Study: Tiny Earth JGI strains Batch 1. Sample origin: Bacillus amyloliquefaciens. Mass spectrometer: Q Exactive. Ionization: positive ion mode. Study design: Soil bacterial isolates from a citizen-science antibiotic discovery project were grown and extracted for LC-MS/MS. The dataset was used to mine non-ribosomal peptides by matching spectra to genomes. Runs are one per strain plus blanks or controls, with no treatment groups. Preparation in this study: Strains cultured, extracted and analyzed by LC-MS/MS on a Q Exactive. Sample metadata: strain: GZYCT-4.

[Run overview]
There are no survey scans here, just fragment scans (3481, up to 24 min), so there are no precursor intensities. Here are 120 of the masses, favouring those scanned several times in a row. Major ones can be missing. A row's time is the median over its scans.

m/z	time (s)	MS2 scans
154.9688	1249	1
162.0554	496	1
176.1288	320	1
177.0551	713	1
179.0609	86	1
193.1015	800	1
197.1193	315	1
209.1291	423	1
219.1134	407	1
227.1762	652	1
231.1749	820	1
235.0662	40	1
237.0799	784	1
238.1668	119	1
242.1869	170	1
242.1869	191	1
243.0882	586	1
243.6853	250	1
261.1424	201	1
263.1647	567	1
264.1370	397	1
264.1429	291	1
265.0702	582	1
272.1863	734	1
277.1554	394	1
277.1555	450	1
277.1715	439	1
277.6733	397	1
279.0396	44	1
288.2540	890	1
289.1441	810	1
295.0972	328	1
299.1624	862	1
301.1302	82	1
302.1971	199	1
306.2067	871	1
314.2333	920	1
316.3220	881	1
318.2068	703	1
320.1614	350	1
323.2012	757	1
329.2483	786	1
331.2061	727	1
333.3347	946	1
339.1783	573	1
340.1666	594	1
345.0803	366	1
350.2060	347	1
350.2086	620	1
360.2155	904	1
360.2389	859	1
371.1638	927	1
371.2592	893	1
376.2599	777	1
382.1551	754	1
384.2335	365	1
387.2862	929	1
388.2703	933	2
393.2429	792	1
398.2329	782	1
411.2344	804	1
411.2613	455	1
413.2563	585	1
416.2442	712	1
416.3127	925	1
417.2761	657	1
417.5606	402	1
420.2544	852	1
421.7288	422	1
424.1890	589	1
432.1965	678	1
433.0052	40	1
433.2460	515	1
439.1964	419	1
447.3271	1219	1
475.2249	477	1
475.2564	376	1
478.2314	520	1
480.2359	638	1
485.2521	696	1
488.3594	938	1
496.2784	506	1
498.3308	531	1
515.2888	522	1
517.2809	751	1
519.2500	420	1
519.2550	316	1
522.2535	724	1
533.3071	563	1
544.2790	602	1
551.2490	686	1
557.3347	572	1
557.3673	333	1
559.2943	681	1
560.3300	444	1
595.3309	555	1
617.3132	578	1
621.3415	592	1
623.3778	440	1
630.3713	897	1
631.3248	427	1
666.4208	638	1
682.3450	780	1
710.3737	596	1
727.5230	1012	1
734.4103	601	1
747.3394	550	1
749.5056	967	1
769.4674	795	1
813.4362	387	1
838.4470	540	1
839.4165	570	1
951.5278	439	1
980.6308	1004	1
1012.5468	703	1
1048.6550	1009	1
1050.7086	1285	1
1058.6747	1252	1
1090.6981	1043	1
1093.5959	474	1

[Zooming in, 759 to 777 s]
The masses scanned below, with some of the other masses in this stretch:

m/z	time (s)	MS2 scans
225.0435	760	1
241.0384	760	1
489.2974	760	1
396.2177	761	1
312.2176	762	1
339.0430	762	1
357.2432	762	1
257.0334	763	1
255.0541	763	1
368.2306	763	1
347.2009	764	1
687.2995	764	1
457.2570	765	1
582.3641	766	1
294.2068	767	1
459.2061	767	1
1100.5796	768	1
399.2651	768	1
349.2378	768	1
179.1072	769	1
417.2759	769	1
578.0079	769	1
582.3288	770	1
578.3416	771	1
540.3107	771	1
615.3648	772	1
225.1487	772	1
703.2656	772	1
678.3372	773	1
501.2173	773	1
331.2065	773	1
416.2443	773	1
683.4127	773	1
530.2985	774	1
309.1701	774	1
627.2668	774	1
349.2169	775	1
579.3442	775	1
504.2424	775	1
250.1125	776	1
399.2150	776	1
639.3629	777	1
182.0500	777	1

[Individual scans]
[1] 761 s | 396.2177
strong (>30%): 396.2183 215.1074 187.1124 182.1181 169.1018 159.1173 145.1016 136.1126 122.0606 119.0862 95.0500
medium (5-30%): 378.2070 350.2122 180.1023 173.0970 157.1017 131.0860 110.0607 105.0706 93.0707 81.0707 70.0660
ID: Composition C24H30NO4+; not identified further. Estimated probability 0.99.
Annotated peaks: m/z 70.0660 C4H8N+ | m/z 81.0707 C6H9+ | m/z 93.0707 C7H9+ | m/z 95.0500 C6H7O+ | m/z 105.0706 C8H9+ | m/z 110.0607 C6H8NO+ | m/z 119.0862 C9H11+ | m/z 122.0606 C7H8NO+ | m/z 131.0860 C10H11+ | m/z 136.1126 C9H14N+ | m/z 145.1016 C11H13+ | m/z 157.1017 C12H13+ | m/z 159.1173 C12H15+ | m/z 169.1018 C13H13+ | m/z 173.0970 C12H13O+ | m/z 180.1023 C10H14NO2+ | m/z 182.1181 C10H16NO2+ | m/z 187.1124 C13H15O+ | m/z 215.1074 C14H15O2+ loss of C10H15NO2 | m/z 350.2122 C23H28NO2+ loss of CH2O2 | m/z 378.2070 C24H28NO3+ loss of H2O | m/z 396.2183 C24H30NO4+ precursor

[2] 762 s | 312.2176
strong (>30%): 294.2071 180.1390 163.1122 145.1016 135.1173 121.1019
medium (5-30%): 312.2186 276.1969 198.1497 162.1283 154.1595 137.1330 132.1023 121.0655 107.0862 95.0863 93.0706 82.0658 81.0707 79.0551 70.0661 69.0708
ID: Composition C17H30NO4+; not identified further. Estimated probability 0.99.
Annotated peaks: m/z 69.0708 C5H9+ | m/z 70.0661 C4H8N+ | m/z 79.0551 C6H7+ | m/z 81.0707 C6H9+ | m/z 82.0658 C5H8N+ | m/z 93.0706 C7H9+ | m/z 95.0863 C7H11+ | m/z 107.0862 C8H11+ | m/z 121.0655 C8H9O+ loss of C9H21NO3 | m/z 121.1019 C9H13+ loss of C8H17NO4 | m/z 132.1023 C6H14NO2+ loss of C11H16O2 | m/z 135.1173 C10H15+ loss of C7H15NO4 | m/z 137.1330 C10H17+ loss of C7H13NO4 | m/z 145.1016 C11H13+ | m/z 154.1595 C10H20N+ loss of C7H10O4 | m/z 162.1283 C11H16N+ loss of C6H14O4 | m/z 163.1122 C11H15O+ loss of C6H15NO3 | m/z 180.1390 C11H18NO+ loss of C6H12O3 | m/z 198.1497 C11H20NO2+ loss of C6H10O2 | m/z 276.1969 C17H26NO2+ loss of 2 H2O | m/z 294.2071 C17H28NO3+ loss of H2O | m/z 312.2186 C17H30NO4+ precursor

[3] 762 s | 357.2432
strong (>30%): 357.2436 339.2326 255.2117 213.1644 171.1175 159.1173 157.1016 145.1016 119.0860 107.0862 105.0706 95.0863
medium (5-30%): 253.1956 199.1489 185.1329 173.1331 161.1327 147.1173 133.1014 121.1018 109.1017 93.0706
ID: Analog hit: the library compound | CC(=O)OC1CCC2(C)C3CCC4(C)C(CC5CCCCC54C(C)=O)C3CC3OC32C1 | [M+H-H2O]+ | delta -54.0470 | -C4H6. That gives C23H33O3+. The formula is firmer than the structure.
Annotated peaks: m/z 93.0706 C7H9+ | m/z 95.0863 C7H11+ | m/z 105.0706 C8H9+ | m/z 107.0862 C8H11+ | m/z 109.1017 C8H13+ | m/z 119.0860 C9H11+ | m/z 121.1018 C9H13+ | m/z 133.1014 C10H13+ | m/z 145.1016 C11H13+ | m/z 147.1173 C11H15+ | m/z 157.1016 C12H13+ | m/z 159.1173 C12H15+ loss of C11H18O3 | m/z 161.1327 C12H17+ loss of C11H16O3 | m/z 171.1175 C13H15+ loss of C10H18O3 | m/z 173.1331 C13H17+ loss of C10H16O3 | m/z 185.1329 C14H17+ loss of C9H16O3 | m/z 199.1489 C15H19+ loss of C8H14O3 | m/z 213.1644 C16H21+ loss of C7H12O3 | m/z 253.1956 C19H25+ loss of C4H8O3 | m/z 255.2117 C19H27+ loss of C4H6O3 | m/z 339.2326 C23H31O2+ loss of H2O | m/z 357.2436 C23H33O3+ precursor

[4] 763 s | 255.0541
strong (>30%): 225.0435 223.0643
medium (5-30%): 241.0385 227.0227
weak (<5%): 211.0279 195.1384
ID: Reads as siloxane background ion. Estimated probability 0.95.

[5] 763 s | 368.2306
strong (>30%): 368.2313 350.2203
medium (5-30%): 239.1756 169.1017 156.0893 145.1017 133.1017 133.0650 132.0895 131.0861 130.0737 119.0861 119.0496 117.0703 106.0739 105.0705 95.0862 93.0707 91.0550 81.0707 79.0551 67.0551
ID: Losses from the precursor: H2O to 350.2203. By mass alone: 169.1017 C13H13+, 145.1017 C11H13+, 133.1017 C10H13+, 133.0650 C9H9O+, 131.0861 C10H11+, 119.0861 C9H11+, 117.0703 C9H9+, 105.0705 C8H9+, 95.0862 C7H11+, 93.0707 C7H9+, 91.0550 C7H7+.

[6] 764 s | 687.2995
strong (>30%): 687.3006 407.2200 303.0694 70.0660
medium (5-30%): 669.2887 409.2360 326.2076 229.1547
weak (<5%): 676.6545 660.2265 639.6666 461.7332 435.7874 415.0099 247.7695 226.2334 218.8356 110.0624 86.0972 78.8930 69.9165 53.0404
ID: Losses from the precursor: H2O to 669.2887. By mass alone: 86.0972 C5H12N+.

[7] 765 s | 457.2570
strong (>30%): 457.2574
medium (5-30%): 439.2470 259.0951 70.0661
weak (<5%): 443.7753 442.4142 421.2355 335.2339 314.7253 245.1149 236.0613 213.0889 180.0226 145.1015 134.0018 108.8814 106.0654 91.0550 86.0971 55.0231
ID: Losses from the precursor: H2O to 439.2470, 2 H2O to 421.2355. By mass alone: 145.1015 C11H13+, 106.0654 C7H8N+, 91.0550 C7H7+, 86.0971 C5H12N+.

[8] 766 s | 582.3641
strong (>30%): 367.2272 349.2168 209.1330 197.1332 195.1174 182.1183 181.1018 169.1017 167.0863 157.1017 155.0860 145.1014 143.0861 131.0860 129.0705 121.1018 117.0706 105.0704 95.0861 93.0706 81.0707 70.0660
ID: By mass alone: 169.1017 C13H13+, 167.0863 C13H11+, 157.1017 C12H13+, 155.0860 C12H11+, 145.1014 C11H13+, 143.0861 C11H11+, 131.0860 C10H11+, 129.0705 C10H9+, 121.1018 C9H13+, 117.0706 C9H9+, 105.0704 C8H9+, 95.0861 C7H11+, 93.0706 C7H9+.

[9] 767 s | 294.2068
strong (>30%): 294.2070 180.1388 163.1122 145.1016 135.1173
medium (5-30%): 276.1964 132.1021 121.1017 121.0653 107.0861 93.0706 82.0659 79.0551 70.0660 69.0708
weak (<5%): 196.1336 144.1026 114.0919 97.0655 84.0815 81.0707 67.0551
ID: Composition C17H28NO3+; not identified further. Estimated probability 1.00.
Annotated peaks: m/z 67.0551 C5H7+ | m/z 69.0708 C5H9+ | m/z 70.0660 C4H8N+ | m/z 79.0551 C6H7+ | m/z 81.0707 C6H9+ | m/z 82.0659 C5H8N+ | m/z 84.0815 C5H10N+ | m/z 93.0706 C7H9+ | m/z 97.0655 C6H9O+ loss of C11H19NO2 | m/z 107.0861 C8H11+ loss of C9H17NO3 | m/z 121.0653 C8H9O+ loss of C9H19NO2 | m/z 121.1017 C9H13+ loss of C8H15NO3 | m/z 132.1021 C6H14NO2+ loss of C11H14O | m/z 135.1173 C10H15+ loss of C7H13NO3 | m/z 145.1016 C11H13+ loss of C6H15NO3 | m/z 163.1122 C11H15O+ loss of C6H13NO2 | m/z 180.1388 C11H18NO+ loss of C6H10O2 | m/z 276.1964 C17H26NO2+ loss of H2O | m/z 294.2070 C17H28NO3+ precursor
Candidates for C17H27NO3 [M+H]+, with the chance of each: CC(C=O)=CCC1CCC(NC(=O)C=CC(C)C)C(C)O1: 10% | other: 90%

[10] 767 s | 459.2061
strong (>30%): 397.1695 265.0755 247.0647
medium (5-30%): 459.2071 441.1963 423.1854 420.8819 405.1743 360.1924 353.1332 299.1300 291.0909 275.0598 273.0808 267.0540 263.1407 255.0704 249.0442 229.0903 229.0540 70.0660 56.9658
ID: Losses from the precursor: H2O to 441.1963, 2 H2O to 423.1854, 3 H2O to 405.1743.

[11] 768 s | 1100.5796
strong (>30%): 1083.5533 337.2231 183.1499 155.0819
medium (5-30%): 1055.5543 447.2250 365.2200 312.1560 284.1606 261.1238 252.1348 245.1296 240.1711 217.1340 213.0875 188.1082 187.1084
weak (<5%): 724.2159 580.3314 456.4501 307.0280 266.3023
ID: [M+H]+ of C55H77N11O13; a weak lead is CCC(C)C(NC(=O)C1CCCN1C(=O)CNC(=O)C1CCCN1C(=O)C(Cc1ccccc1)NC(=O)C1CCCN1C(=O)C(Cc1ccc(O)cc1)NC(=O)C(N)C(C)C)C(=O)N1CCCC1C(=O)NC(CC(N)=O)C(=O)O or something close to it. Estimated probability 0.52. Class: Carboxylic acids and derivatives. This scan alone may not settle the call.
Annotated peaks: m/z 155.0819 C7H11N2O2+ | m/z 183.1499 C10H19N2O+ | m/z 187.1084 C8H15N2O3+ | m/z 188.1082 C12H14NO+ | m/z 213.0875 C9H13N2O4+ | m/z 217.1340 C13H17N2O+ | m/z 240.1711 C12H22N3O2+ | m/z 245.1296 C14H17N2O2+ | m/z 252.1348 C12H18N3O3+ | m/z 261.1238 C14H17N2O3+ | m/z 307.0280 C6H7N6O9+ | m/z 312.1560 C14H22N3O5+ | m/z 337.2231 C16H33O7+ | m/z 456.4501 C23H54N9+ | m/z 724.2159 C38H34N3O12+ | m/z 1083.5533 C55H75N10O13+ loss of NH3
Candidates for C55H77N11O13 [M+H]+, with the chance of each: CCC(C)C(NC(=O)C1CCCN1C(=O)CNC(=O)C1CCCN1C(=O)C(Cc1ccccc1)NC(=O)C1CCCN1C(=O)C(Cc1ccc(O)cc1)NC(=O)C(N)C(C)C)C(=O)N1CCCC1C(=O)NC(CC(N)=O)C(=O)O: 28% | other: 72%

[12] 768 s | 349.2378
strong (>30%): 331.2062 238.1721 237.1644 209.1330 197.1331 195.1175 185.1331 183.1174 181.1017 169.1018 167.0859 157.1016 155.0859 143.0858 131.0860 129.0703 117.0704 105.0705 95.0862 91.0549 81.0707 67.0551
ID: Composition C21H33O4+; not identified further. Estimated probability 0.97.
Annotated peaks: m/z 67.0551 C5H7+ | m/z 81.0707 C6H9+ | m/z 91.0549 C7H7+ | m/z 95.0862 C7H11+ | m/z 105.0705 C8H9+ | m/z 117.0704 C9H9+ | m/z 129.0703 C10H9+ | m/z 131.0860 C10H11+ | m/z 143.0858 C11H11+ | m/z 155.0859 C12H11+ | m/z 157.1016 C12H13+ loss of C9H20O4 | m/z 167.0859 C13H11+ | m/z 169.1018 C13H13+ | m/z 181.1017 C14H13+ | m/z 183.1174 C14H15+ | m/z 185.1331 C14H17+ loss of C7H16O4 | m/z 237.1644 C18H21+ | m/z 238.1721 C18H22+•

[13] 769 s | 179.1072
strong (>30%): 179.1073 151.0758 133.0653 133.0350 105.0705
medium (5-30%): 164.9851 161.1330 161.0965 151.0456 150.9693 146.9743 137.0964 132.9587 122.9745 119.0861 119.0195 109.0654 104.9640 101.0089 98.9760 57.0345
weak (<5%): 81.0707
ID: Likely formula C11H14O2 ([M+H]+, ion C11H15O2+). Estimated probability 0.91.
Annotated peaks: m/z 57.0345 C3H5O+ loss of C8H10O | m/z 81.0707 C6H9+ loss of C5H6O2 | m/z 105.0705 C8H9+ loss of C3H6O2 | m/z 109.0654 C7H9O+ loss of C4H6O | m/z 119.0861 C9H11+ loss of C2H4O2 | m/z 133.0653 C9H9O+ loss of C2H6O | m/z 137.0964 C9H13O+ loss of C2H2O | m/z 151.0758 C9H11O2+ loss of C2H4 | m/z 161.0965 C11H13O+ loss of H2O | m/z 179.1073 C11H15O2+ precursor

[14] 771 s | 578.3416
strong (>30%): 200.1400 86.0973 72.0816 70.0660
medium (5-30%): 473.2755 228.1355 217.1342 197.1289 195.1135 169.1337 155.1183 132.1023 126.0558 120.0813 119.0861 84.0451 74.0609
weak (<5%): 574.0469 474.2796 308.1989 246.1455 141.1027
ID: By mass alone: 169.1337 C9H17N2O+, 155.1183 C8H15N2O+, 132.1023 C6H14NO2+, 126.0558 C6H8NO2+, 120.0813 C8H10N+, 119.0861 C9H11+, 86.0973 C5H12N+, 84.0451 C4H6NO+.

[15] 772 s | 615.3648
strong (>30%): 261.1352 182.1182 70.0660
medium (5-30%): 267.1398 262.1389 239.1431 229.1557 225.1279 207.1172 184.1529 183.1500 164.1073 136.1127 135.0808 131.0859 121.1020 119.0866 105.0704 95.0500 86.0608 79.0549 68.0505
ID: By mass alone: 164.1073 C10H14NO+, 136.1127 C9H14N+, 135.0808 C9H11O+, 131.0859 C10H11+, 121.1020 C9H13+, 105.0704 C8H9+, 95.0500 C6H7O+, 86.0608 C4H8NO+, 79.0549 C6H7+.

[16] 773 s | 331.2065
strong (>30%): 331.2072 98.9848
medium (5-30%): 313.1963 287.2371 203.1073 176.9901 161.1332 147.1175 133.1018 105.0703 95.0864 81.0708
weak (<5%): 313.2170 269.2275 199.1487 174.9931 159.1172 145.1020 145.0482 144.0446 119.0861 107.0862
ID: Composition C24H27O+; not identified further. This ion alone may not settle the call. Much of the strong signal is not assigned to this ion.

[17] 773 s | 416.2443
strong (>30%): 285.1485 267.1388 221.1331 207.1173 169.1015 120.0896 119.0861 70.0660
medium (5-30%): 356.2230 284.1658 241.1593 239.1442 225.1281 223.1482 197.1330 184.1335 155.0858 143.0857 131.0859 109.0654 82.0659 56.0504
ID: Tentative composition C24H34NO5+. Estimated probability 0.87.
Annotated peaks: m/z 56.0504 C3H6N+ | m/z 70.0660 C4H8N+ | m/z 82.0659 C5H8N+ | m/z 109.0654 C7H9O+ | m/z 119.0861 C9H11+ | m/z 131.0859 C10H11+ | m/z 143.0857 C11H11+ | m/z 155.0858 C12H11+ | m/z 169.1015 C13H13+ | m/z 184.1335 C10H18NO2+ | m/z 197.1330 C15H17+ | m/z 207.1173 C16H15+ | m/z 221.1331 C17H17+ loss of C7H17NO5 | m/z 223.1482 C17H19+ loss of C7H15NO5 | m/z 225.1281 C16H17O+ loss of C8H17NO4 | m/z 239.1442 C17H19O+ loss of C7H15NO4 | m/z 241.1593 C17H21O+ loss of C7H13NO4 | m/z 267.1388 C18H19O2+ loss of C6H15NO3 | m/z 284.1658 C18H22NO2+ loss of C6H12O3 | m/z 356.2230 C22H30NO3+ loss of C2H4O2

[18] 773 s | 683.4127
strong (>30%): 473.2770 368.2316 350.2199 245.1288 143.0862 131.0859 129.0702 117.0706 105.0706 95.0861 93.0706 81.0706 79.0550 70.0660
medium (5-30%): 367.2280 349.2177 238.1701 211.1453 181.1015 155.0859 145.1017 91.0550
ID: Tentative composition C36H55N6O7+. This scan alone may not settle the call. Estimated probability 0.71.
Annotated peaks: m/z 70.0660 C4H8N+ | m/z 79.0550 C6H7+ | m/z 81.0706 C6H9+ | m/z 91.0550 C7H7+ | m/z 93.0706 C7H9+ | m/z 95.0861 C7H11+ | m/z 105.0706 C8H9+ | m/z 117.0706 C9H9+ | m/z 129.0702 C10H9+ | m/z 131.0859 C10H11+ | m/z 143.0862 C11H11+ | m/z 145.1017 C11H13+ | m/z 155.0859 C12H11+ | m/z 181.1015 C14H13+ | m/z 211.1453 C11H19N2O2+ | m/z 245.1288 C14H17N2O2+ | m/z 349.2177 C24H29O2+ | m/z 350.2199 C17H28N5O3+ | m/z 367.2280 C24H31O3+ | m/z 368.2316 C17H30N5O4+ | m/z 473.2770 C25H37N4O5+

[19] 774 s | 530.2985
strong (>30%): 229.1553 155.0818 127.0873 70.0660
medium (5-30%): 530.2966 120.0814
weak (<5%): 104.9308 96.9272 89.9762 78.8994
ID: Composition C27H40N5O6+; not identified further. Estimated probability 1.00. Class: Polypeptides.
Annotated peaks: m/z 70.0660 C4H8N+ | m/z 120.0814 C8H10N+ | m/z 127.0873 C6H11N2O+ | m/z 155.0818 C7H11N2O2+ | m/z 229.1553 C11H21N2O3+ | m/z 530.2966 C27H40N5O6+ precursor

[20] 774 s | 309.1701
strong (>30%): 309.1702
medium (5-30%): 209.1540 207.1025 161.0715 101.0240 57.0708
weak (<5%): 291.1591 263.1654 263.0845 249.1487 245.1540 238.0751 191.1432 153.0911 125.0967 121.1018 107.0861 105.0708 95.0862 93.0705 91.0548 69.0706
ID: Composition C17H25O5+; not identified further. Estimated probability 1.00.
Annotated peaks: m/z 57.0708 C4H9+ | m/z 69.0706 C5H9+ | m/z 91.0548 C7H7+ | m/z 93.0705 C7H9+ | m/z 95.0862 C7H11+ | m/z 101.0240 C4H5O3+ | m/z 105.0708 C8H9+ | m/z 107.0861 C8H11+ | m/z 121.1018 C9H13+ loss of C8H12O5 | m/z 125.0967 C8H13O+ loss of C9H12O4 | m/z 153.0911 C9H13O2+ loss of C8H12O3 | m/z 191.1432 C13H19O+ loss of C4H6O4 | m/z 207.1025 C12H15O3+ loss of C5H10O2 | m/z 209.1540 C13H21O2+ loss of C4H4O3 | m/z 245.1540 C16H21O2+ loss of CH2O2 + H2O | m/z 249.1487 C15H21O3+ loss of C2H4O2 | m/z 263.1654 C16H23O3+ loss of CH2O2 | m/z 309.1702 C17H25O5+ precursor

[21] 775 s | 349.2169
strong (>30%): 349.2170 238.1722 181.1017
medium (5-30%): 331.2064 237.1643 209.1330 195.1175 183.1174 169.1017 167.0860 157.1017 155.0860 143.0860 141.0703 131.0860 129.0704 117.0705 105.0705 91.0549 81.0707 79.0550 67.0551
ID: Composition C24H29O2+; not identified further. Estimated probability 0.99.
Annotated peaks: m/z 67.0551 C5H7+ | m/z 79.0550 C6H7+ | m/z 81.0707 C6H9+ | m/z 91.0549 C7H7+ | m/z 105.0705 C8H9+ | m/z 117.0705 C9H9+ | m/z 129.0704 C10H9+ | m/z 131.0860 C10H11+ | m/z 141.0703 C11H9+ | m/z 143.0860 C11H11+ | m/z 155.0860 C12H11+ loss of C12H18O2 | m/z 157.1017 C12H13+ loss of C12H16O2 | m/z 167.0860 C13H11+ loss of C11H18O2 | m/z 169.1017 C13H13+ loss of C11H16O2 | m/z 181.1017 C14H13+ loss of C10H16O2 | m/z 183.1174 C14H15+ loss of C10H14O2 | m/z 195.1175 C15H15+ loss of C9H14O2 | m/z 209.1330 C16H17+ loss of C8H12O2 | m/z 237.1643 C18H21+ loss of C6H8O2 | m/z 238.1722 C18H22+• | m/z 331.2064 C24H27O+ loss of H2O | m/z 349.2170 C24H29O2+ precursor

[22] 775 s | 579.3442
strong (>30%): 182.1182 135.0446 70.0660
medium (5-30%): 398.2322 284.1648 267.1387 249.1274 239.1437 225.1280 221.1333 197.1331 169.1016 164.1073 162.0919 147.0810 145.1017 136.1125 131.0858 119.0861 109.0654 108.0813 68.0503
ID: Tentative composition C34H47N2O6+. Estimated probability 0.81.
Annotated peaks: m/z 68.0503 C4H6N+ | m/z 70.0660 C4H8N+ | m/z 108.0813 C7H10N+ | m/z 109.0654 C7H9O+ | m/z 119.0861 C9H11+ | m/z 131.0858 C10H11+ | m/z 135.0446 C8H7O2+ | m/z 136.1125 C9H14N+ | m/z 145.1017 C11H13+ | m/z 147.0810 C10H11O+ | m/z 162.0919 C10H12NO+ | m/z 164.1073 C10H14NO+ | m/z 169.1016 C13H13+ | m/z 182.1182 C10H16NO2+ | m/z 197.1331 C15H17+ | m/z 221.1333 C17H17+ | m/z 225.1280 C16H17O+ | m/z 239.1437 C17H19O+ | m/z 249.1274 C18H17O+ | m/z 267.1387 C18H19O2+ | m/z 284.1648 C18H22NO2+

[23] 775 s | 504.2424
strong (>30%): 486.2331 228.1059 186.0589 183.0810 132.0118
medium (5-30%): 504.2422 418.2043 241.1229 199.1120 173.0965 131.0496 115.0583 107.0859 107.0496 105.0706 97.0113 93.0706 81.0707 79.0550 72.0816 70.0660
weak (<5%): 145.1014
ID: Precursor ion composition C27H38NO6S+; no structure assigned.
Annotated peaks: m/z 70.0660 C4H8N+ | m/z 72.0816 C4H10N+ | m/z 79.0550 C6H7+ | m/z 81.0707 C6H9+ | m/z 93.0706 C7H9+ | m/z 97.0113 C5H5S+ | m/z 105.0706 C8H9+ | m/z 107.0496 C7H7O+ | m/z 107.0859 C8H11+ | m/z 115.0583 C6H11S+ | m/z 131.0496 C9H7O+ | m/z 132.0118 C4H6NO2S+ | m/z 145.1014 C11H13+ | m/z 173.0965 C12H13O+ | m/z 183.0810 C13H11O+ | m/z 186.0589 C8H12NO2S+ | m/z 199.1120 C14H15O+ | m/z 228.1059 C11H18NO2S+ | m/z 241.1229 C16H17O2+ | m/z 486.2331 C27H36NO5S+ loss of H2O | m/z 504.2422 C27H38NO6S+ precursor

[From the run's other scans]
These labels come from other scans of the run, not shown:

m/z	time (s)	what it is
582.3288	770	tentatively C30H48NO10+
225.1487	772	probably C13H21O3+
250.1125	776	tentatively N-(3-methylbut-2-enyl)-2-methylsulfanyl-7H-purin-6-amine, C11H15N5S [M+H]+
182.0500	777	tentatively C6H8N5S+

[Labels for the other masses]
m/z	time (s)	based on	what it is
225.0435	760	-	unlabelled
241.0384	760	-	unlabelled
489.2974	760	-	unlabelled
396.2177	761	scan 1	C24H30NO4+
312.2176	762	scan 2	C17H30NO4+
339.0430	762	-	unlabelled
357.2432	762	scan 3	C23H33O3+
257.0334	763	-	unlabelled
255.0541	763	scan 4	probably a siloxane background ion
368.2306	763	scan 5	unlabelled
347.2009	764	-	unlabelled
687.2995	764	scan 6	unlabelled
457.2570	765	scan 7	unlabelled
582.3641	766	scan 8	unlabelled
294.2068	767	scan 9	C17H28NO3+
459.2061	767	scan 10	unlabelled
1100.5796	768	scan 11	tentatively CCC(C)C(NC(=O)C1CCCN1C(=O)CNC(=O)C1CCCN1C(=O)C(Cc1ccccc1)NC(=O)C1CCCN1C(=O)C(Cc1ccc(O)cc1)NC(=O)C(N)C(C)C)C(=O)N1CCCC1C(=O)NC(CC(N)=O)C(=O)O or an isomer, C55H77N11O13 [M+H]+
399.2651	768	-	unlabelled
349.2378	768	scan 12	C21H33O4+
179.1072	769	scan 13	probably C11H14O2 [M+H]+
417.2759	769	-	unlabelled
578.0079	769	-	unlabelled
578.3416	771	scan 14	unlabelled
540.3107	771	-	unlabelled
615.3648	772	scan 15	unlabelled
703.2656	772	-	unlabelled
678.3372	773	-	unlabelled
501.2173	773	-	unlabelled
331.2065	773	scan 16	probably C24H27O+ (the spectrum may be mixed)
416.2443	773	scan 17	tentatively C24H34NO5+
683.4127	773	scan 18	tentatively C36H55N6O7+
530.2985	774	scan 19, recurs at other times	C27H40N5O6+ (perhaps background, or a peak's tail)
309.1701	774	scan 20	C17H25O5+
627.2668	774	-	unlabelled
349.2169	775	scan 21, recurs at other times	C24H29O2+ (perhaps background, or a peak's tail)
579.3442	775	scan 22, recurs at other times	tentatively C34H47N2O6+ (perhaps background, or a peak's tail)
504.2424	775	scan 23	C27H38NO6S+
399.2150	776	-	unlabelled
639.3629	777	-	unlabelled